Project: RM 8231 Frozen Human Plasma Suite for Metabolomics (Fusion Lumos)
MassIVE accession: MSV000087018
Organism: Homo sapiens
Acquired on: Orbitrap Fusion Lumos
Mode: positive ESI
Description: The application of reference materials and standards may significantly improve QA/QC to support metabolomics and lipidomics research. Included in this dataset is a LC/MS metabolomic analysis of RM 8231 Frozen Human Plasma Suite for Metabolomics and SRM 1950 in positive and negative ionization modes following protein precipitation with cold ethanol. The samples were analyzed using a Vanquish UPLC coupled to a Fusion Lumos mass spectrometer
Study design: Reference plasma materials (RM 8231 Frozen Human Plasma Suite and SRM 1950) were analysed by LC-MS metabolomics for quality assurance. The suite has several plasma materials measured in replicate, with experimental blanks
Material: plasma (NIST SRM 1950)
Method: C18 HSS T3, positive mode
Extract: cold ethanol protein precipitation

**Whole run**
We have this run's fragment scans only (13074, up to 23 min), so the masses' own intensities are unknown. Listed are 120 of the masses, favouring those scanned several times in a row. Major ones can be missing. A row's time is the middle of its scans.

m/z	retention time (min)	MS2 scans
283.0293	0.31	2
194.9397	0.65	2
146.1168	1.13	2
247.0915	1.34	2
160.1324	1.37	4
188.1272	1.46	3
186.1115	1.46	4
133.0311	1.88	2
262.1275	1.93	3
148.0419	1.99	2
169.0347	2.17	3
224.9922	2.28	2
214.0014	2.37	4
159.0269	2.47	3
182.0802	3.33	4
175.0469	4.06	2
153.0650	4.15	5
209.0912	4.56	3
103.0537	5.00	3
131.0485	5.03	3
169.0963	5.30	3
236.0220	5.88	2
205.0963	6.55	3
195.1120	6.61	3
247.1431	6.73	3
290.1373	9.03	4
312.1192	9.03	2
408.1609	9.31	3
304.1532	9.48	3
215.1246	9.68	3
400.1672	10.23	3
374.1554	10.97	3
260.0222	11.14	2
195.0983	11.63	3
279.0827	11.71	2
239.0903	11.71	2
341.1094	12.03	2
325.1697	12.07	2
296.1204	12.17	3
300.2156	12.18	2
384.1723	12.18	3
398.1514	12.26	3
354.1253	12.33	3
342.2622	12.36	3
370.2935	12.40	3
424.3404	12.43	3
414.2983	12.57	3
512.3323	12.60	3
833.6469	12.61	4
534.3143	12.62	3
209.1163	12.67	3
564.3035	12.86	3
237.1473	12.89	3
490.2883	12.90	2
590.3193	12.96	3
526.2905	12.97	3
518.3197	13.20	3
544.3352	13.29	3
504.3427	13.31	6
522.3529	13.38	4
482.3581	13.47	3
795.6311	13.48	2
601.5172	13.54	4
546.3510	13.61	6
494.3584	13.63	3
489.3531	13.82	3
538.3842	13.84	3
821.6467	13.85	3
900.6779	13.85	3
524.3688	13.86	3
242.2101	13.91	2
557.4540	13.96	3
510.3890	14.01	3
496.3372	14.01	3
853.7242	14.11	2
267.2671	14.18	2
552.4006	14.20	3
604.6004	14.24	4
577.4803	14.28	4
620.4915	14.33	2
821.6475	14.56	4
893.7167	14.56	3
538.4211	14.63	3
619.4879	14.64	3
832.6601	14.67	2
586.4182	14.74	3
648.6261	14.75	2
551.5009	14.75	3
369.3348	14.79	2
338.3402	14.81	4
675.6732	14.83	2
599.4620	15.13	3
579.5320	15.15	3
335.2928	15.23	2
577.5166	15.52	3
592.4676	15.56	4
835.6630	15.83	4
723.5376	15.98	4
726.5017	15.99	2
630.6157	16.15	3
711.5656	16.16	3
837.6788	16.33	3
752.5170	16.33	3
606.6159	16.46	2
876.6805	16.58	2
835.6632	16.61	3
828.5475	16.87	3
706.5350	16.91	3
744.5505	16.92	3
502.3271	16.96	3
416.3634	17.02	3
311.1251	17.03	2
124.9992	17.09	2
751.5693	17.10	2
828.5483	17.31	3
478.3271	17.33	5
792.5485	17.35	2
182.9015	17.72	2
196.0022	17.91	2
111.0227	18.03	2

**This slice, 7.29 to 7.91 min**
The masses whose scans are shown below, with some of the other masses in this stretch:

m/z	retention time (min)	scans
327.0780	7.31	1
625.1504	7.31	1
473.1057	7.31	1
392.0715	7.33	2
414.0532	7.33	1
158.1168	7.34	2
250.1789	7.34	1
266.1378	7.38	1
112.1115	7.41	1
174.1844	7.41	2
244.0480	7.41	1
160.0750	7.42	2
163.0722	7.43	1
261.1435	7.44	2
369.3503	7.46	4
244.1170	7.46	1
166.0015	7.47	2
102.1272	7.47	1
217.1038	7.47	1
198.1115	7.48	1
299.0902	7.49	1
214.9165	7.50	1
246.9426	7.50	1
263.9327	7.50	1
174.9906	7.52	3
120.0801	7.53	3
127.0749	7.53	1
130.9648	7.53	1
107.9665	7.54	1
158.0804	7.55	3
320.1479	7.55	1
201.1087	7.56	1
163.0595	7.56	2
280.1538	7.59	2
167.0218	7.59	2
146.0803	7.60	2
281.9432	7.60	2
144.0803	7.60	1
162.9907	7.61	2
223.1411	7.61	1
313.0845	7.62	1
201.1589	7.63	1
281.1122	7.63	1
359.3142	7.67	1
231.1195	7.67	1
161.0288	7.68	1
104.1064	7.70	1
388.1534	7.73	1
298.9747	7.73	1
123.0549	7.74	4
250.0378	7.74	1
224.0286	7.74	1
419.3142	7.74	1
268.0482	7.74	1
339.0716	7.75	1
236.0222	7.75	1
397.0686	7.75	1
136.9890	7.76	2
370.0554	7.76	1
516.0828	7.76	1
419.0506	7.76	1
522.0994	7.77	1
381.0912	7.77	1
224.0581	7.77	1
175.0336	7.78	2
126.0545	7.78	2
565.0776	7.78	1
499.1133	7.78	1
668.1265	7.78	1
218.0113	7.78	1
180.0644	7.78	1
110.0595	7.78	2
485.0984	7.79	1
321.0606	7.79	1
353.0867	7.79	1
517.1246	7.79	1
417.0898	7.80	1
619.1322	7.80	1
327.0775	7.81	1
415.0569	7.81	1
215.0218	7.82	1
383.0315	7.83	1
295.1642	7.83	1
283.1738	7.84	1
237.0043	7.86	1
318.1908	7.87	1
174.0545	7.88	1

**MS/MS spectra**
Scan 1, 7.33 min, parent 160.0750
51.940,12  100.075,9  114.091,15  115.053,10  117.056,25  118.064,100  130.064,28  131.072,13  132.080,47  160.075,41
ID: Mass differences fit CO to 132.080, CH2O to 130.064, C2H2O to 118.064. [M+H]+ of C10H9NO; probably Indole-3-acetaldehyde, O=CCc1c[nH]c2ccccc12 or a near isomer. (p = 0.75).
Candidates for C10H9NO [M+H]+, with the chance of each: Indole-3-acetaldehyde, O=CCc1c[nH]c2ccccc12 0.39; not listed 0.61

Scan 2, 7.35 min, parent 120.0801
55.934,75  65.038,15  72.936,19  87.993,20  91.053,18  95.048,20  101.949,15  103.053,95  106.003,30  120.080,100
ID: Mass differences fit NH3 to 103.053. Composition C8H10N+; not identified further.

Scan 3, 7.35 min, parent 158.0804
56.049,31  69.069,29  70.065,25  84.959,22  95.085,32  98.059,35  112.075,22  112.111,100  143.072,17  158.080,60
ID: Mass differences fit CH2O2 to 112.075, C2H4O2 to 98.059. Best ion formula, uncertain: C7H12NO3+. (p = 0.78)

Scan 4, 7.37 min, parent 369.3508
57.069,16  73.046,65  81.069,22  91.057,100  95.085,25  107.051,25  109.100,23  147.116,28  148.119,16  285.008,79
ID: Composition C27H45+; not identified further. A better scan would help confirm this. Some main peaks are unassigned, so the spectrum may be mixed.

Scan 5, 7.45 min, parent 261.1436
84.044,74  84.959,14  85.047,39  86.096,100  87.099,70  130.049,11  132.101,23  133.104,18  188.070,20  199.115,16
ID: Mass differences fit C5H7NO3 to 132.101. [M+H]+ of C11H20N2O5; probably gamma-Glutamylleucine, CC(C)CC(NC(=O)CCC(N)C(=O)O)C(=O)O or a near isomer. (p = 0.79).
Candidates for C11H20N2O5 [M+H]+, with the chance of each: gamma-Glutamylleucine, CC(C)CC(NC(=O)CCC(N)C(=O)O)C(=O)O 0.31; Glu-Leu, CC(C)CC(NC(=O)C(N)CCC(=O)O)C(=O)O 0.04; gamma-Glu-Ile, CCC(C)C(NC(=O)CCC(N)C(=O)O)C(=O)O 0.04; not listed 0.61

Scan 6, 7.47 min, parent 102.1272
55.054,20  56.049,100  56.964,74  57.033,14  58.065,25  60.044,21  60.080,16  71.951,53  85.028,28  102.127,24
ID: Mass differences fit C3H6 to 60.080. Best ion formula, uncertain: C6H16N+.

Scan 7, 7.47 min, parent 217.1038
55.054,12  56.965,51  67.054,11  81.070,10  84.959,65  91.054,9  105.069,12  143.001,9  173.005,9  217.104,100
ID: Small ions: 105.069 C8H9+, 91.054 C7H7+, 81.070 C6H9+, 67.054 C5H7+, 55.054 C4H7+.

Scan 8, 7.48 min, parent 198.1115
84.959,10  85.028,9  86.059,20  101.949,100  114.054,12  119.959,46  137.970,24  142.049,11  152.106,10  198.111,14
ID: Mass differences fit CH2O2 to 152.106, C4H8 to 142.049. Best ion formula, uncertain: C10H16NO3+. Some main peaks are unassigned, so the spectrum may be mixed.

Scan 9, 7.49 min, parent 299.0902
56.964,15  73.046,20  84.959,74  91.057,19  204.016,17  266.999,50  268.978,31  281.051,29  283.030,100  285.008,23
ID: No confident match or formula.

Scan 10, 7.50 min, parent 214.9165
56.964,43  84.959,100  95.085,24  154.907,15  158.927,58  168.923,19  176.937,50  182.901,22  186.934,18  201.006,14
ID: Unassigned.

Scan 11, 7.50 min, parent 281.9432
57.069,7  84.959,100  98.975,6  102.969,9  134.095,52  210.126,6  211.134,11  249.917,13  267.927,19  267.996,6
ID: Mass differences fit CH4O to 249.917. Small ions: 57.069 C4H9+.

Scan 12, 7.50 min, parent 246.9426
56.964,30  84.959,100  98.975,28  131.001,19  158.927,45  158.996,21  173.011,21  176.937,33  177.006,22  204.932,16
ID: Reads as inorganic or metal-containing ion. (p = 0.80)

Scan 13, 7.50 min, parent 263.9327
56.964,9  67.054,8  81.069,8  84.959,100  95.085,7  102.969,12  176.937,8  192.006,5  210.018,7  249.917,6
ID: Unassigned.

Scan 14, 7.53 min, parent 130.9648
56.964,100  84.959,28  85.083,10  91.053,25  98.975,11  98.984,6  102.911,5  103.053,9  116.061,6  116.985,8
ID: Probably not a sample metabolite as such: calcium adduct ion, CaC2H3O4+. A better scan would help confirm this. (p = 0.81)

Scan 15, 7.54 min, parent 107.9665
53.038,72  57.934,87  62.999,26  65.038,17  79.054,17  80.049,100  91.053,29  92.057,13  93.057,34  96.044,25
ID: Unknown.

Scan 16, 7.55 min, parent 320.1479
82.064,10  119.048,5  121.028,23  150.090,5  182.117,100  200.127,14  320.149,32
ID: Tentatively COC(=O)C1C(OC(=O)c2cccc(O)c2)CC2CCC1N2C or a related isomer (C17H21NO5, [M+H]+). (p = 0.50).
Candidates for C17H21NO5 [M+H]+, with the chance of each: COC(=O)C1C(OC(=O)c2cccc(O)c2)CC2CCC1N2C 0.33; COC(=O)C1C(OC(=O)c2ccc(O)cc2)CC2CCC1N2C 0.26; not listed 0.41

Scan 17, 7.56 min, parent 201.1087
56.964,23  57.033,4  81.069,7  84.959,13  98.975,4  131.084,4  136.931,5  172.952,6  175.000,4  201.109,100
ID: Unknown.

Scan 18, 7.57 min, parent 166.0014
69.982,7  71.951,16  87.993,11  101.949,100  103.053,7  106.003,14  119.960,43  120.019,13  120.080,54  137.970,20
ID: Mass differences fit C2H4 to 137.970, C2H6O to 119.960.

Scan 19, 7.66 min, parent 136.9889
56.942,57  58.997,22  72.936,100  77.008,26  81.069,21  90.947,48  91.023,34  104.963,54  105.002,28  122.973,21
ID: Probably not a sample metabolite as such: iron adduct ion, FeC2H9O3+. (p = 0.97)

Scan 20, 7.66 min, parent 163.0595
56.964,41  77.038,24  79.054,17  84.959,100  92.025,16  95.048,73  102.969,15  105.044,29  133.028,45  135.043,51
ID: Best ion formula, uncertain: C6H11O5+. Some main peaks are unassigned, so the spectrum may be mixed.

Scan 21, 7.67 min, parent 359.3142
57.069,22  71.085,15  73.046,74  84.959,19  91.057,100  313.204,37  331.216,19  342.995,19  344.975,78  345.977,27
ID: Composition C21H43O4+; not identified further. Some main peaks are unassigned, so the spectrum may be mixed.

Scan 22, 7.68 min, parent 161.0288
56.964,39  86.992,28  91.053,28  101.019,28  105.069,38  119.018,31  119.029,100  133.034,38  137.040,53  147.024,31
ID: Mass differences fit CO to 133.034, C2H2O to 119.018.

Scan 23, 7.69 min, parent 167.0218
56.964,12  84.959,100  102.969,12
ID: Reads as inorganic or metal-containing ion. (p = 0.80)

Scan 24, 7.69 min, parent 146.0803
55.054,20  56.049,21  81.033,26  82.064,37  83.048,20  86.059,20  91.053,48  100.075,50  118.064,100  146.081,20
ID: Mass differences fit CH2O2 to 100.075, C2H4O2 to 86.059, CH2O2 + H2O to 82.064. Best ion formula, uncertain: C6H12NO3+. (p = 0.51)

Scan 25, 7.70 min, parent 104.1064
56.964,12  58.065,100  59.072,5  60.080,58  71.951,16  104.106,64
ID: Mass differences fit C2H6O to 58.065. Tentatively Choline, C[N+](C)(C)CCO or a related isomer (C5H14NO, [M]+). (p = 0.61).
Candidates for C5H14NO [M]+, with the chance of each: Choline, C[N+](C)(C)CCO 0.45; not listed 0.55

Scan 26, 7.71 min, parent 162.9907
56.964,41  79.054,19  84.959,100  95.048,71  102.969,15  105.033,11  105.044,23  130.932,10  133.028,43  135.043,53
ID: Probably not a sample metabolite as such: calcium adduct ion, CaC3H7O5+. (p = 0.51)

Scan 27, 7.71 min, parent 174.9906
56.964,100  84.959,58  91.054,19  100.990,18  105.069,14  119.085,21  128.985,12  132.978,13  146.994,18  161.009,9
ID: Mass differences fit CO to 146.994, CH2O2 to 128.985, C2H2O3 to 100.990.

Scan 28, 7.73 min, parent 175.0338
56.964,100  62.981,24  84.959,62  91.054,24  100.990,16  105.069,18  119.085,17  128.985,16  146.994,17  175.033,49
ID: Unassigned.

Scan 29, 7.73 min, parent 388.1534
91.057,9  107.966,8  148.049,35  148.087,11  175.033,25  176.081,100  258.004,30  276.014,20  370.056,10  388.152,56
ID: Likely formula C19H22ClN5O2 ([M+H]+, ion C19H23ClN5O2+). A better scan would help confirm this. (p = 0.72).
Candidates for C19H22ClN5O2 [M+H]+, with the chance of each: 4'-hydroxytrazodone, O=c1n(CCCN2CCN(c3ccc(O)c(Cl)c3)CC2)nc2ccccn12 0.37; O=c1n(CCC[N+]2([O-])CCN(c3cccc(Cl)c3)CC2)nc2ccccn12 0.03; not listed 0.60

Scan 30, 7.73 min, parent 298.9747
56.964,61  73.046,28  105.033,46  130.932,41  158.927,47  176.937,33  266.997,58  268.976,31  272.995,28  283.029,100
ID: Unknown.

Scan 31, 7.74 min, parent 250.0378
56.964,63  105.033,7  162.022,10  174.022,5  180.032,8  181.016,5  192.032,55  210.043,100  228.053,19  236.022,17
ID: Probably not a sample metabolite as such: calcium adduct ion, CaC10H12NO4+. (p = 0.83)

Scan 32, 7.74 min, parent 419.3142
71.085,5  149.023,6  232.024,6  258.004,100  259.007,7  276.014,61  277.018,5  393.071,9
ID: Composition C26H43O4+; not identified further. A better scan would help confirm this. Some main peaks are unassigned, so the spectrum may be mixed.

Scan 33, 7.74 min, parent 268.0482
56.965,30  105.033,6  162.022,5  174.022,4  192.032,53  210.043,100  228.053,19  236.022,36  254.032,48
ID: Probably not a sample metabolite as such: calcium adduct ion, CaC10H14NO5+. (p = 0.79)

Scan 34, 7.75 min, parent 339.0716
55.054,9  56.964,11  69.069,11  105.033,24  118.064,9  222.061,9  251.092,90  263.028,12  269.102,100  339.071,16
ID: Small ions: 118.064 C8H8N+, 69.069 C5H9+, 55.054 C4H7+.

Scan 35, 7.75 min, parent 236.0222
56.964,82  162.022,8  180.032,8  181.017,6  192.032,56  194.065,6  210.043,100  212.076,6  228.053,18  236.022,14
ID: Probably not a sample metabolite as such: calcium adduct ion, CaC9H10NO4+. (p = 0.69)

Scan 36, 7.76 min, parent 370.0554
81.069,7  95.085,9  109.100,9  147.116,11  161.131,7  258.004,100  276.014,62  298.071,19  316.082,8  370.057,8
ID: Small ions: 161.131 C12H17+, 147.116 C11H15+, 109.100 C8H13+, 95.085 C7H11+, 81.069 C6H9+.

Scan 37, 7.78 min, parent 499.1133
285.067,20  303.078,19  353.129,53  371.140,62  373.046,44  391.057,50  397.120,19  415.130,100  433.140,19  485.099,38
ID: Probably not a sample metabolite as such: iron adduct ion, FeC17H33NO10S+. (p = 0.54)

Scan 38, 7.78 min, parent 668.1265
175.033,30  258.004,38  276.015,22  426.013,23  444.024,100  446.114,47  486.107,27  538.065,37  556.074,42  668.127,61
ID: Unknown.

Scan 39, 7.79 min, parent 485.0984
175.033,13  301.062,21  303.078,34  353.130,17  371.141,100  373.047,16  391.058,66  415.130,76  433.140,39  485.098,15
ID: Probably not a sample metabolite as such: iron adduct ion, FeC16H31NO10S+. (p = 0.56)

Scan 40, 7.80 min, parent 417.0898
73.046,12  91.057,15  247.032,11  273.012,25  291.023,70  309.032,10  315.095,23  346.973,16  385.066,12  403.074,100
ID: No confident match or formula.

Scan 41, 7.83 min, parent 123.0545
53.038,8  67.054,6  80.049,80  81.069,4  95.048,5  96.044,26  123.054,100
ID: [M+H]+ of C6H6N2O. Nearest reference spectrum Nicotinamide, O=C(N)c1cccnc1; the fit is partial, so an isomer is as likely. The spectrum does not separate it from Isonicotinamide (NC(=O)c1ccncc1).

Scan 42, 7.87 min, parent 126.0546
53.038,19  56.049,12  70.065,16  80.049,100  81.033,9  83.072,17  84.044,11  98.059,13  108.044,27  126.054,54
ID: Likely formula C6H7NO2 ([M+H]+, ion C6H8NO2+). (p = 0.77).
Candidates for C6H7NO2 [M+H]+, with the chance of each: 4-Aminocatechol, Nc1ccc(O)c(O)c1 0.12; 4-iminocyclohexa-1,5-diene-1,3-diol, N=C1C=CC(O)=CC1O 0.04; 3-aminobenzene-1,2-diol, Nc1cccc(O)c1O 0.03; not listed 0.81

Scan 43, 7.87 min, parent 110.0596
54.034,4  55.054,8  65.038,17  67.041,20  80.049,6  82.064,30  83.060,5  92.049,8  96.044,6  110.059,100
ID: Composition C6H8NO+; not identified further. (p = 1.00)

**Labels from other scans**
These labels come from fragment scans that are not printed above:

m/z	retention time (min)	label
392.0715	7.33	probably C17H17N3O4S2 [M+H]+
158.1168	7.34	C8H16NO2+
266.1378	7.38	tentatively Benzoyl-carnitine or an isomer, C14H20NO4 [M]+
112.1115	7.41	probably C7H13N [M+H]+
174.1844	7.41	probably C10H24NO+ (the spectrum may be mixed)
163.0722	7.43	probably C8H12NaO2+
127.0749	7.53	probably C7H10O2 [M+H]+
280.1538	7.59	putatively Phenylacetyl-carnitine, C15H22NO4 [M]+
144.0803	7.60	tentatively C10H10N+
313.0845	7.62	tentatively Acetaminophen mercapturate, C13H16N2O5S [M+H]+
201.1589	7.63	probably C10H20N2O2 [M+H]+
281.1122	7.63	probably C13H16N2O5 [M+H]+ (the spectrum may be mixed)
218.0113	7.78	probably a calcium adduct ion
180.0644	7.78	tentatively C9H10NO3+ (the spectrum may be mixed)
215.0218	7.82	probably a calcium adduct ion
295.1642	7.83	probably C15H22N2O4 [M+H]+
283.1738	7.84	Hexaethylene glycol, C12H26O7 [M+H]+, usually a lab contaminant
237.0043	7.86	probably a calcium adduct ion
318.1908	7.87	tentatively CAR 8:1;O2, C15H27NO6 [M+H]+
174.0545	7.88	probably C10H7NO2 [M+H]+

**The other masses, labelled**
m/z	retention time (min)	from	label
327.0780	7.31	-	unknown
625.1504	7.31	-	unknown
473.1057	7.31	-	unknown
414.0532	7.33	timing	probably [M+Na]+ of the molecule that gives 392.0715 (C17H17N3O4S2)
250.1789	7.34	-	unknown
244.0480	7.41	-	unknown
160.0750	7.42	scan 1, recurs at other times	likely Indole-3-acetaldehyde or an isomer, C10H9NO [M+H]+ (perhaps background, or a peak's tail)
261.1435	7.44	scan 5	likely gamma-Glutamylleucine or an isomer, C11H20N2O5 [M+H]+
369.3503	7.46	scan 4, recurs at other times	probably C27H45+ (the spectrum may be mixed) (perhaps background, or a peak's tail)
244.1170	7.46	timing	probably [M+H-NH3]+ of the molecule that gives 261.1435 (likely gamma-Glutamylleucine or an isomer)
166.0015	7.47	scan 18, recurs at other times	unknown (perhaps background, or a peak's tail)
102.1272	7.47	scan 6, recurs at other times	tentatively C6H16N+ (perhaps background, or a peak's tail)
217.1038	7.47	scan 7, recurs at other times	unknown (perhaps background, or a peak's tail)
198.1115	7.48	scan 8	tentatively C10H16NO3+ (the spectrum may be mixed)
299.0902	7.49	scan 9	unknown
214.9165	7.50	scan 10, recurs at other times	unknown (perhaps background, or a peak's tail)
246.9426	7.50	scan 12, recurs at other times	probably an inorganic or metal-containing ion (perhaps background, or a peak's tail)
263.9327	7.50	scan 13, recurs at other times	unknown (perhaps background, or a peak's tail)
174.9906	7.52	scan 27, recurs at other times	unknown (perhaps background, or a peak's tail)
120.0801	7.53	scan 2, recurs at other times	probably C8H10N+ (perhaps background, or a peak's tail)
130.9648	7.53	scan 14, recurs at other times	probably a calcium adduct ion (perhaps background, or a peak's tail)
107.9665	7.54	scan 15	unknown
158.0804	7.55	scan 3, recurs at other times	tentatively C7H12NO3+ (perhaps background, or a peak's tail)
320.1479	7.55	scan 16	tentatively COC(=O)C1C(OC(=O)c2cccc(O)c2)CC2CCC1N2C or an isomer, C17H21NO5 [M+H]+
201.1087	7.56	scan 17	unknown
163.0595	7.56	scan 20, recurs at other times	tentatively C6H11O5+ (the spectrum may be mixed) (perhaps background, or a peak's tail)
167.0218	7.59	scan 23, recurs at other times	probably an inorganic or metal-containing ion (perhaps background, or a peak's tail)
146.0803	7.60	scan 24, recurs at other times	tentatively C6H12NO3+ (perhaps background, or a peak's tail)
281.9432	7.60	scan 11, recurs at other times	unknown (perhaps background, or a peak's tail)
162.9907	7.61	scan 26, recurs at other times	probably a calcium adduct ion (perhaps background, or a peak's tail)
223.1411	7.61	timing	probably [M+Na]+ of the molecule that gives 201.1589 (C10H20N2O2)
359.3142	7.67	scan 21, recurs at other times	probably C21H43O4+ (the spectrum may be mixed) (perhaps background, or a peak's tail)
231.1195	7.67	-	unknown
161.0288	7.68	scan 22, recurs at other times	unknown (perhaps background, or a peak's tail)
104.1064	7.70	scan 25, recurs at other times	tentatively Choline or an isomer, C5H14NO [M]+ (perhaps background, or a peak's tail)
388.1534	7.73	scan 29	probably C19H22ClN5O2 [M+H]+
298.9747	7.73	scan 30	unknown
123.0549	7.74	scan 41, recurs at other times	tentatively Nicotinamide or an isomer, C6H6N2O [M+H]+ (perhaps background, or a peak's tail)
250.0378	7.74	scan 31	probably a calcium adduct ion
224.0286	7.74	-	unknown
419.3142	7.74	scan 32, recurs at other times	probably C26H43O4+ (the spectrum may be mixed) (perhaps background, or a peak's tail)
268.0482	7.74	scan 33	probably a calcium adduct ion
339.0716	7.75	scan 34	unknown
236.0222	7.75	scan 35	probably a calcium adduct ion
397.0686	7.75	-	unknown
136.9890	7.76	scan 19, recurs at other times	probably an iron adduct ion (perhaps background, or a peak's tail)
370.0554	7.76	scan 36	unknown
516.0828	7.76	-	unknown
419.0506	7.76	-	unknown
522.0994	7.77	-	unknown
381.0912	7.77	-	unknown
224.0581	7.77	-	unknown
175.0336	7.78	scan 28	unknown
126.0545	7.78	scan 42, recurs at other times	probably C6H7NO2 [M+H]+ (perhaps background, or a peak's tail)
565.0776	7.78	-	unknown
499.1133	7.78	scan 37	probably an iron adduct ion
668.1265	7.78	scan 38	unknown
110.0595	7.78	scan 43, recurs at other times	C6H8NO+ (perhaps background, or a peak's tail)
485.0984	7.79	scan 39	probably an iron adduct ion
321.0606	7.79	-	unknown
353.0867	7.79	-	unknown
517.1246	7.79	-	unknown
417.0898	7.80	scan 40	unknown
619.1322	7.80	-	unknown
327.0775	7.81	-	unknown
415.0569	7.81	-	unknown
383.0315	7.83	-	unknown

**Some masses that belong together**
- At 7.33 min, 2 masses probably come from one molecule, C17H17N3O4S2: 392.0715 [M+H]+ and 414.0532 [M+Na]+.
- At 7.44 min, 2 masses probably come from one molecule, likely gamma-Glutamylleucine or an isomer (C11H20N2O5): 261.1435 [M+H]+ and 244.1170 [M+H-NH3]+.
- At 7.63 min, 2 masses probably come from one molecule, C10H20N2O2: 201.1589 [M+H]+ and 223.1411 [M+Na]+.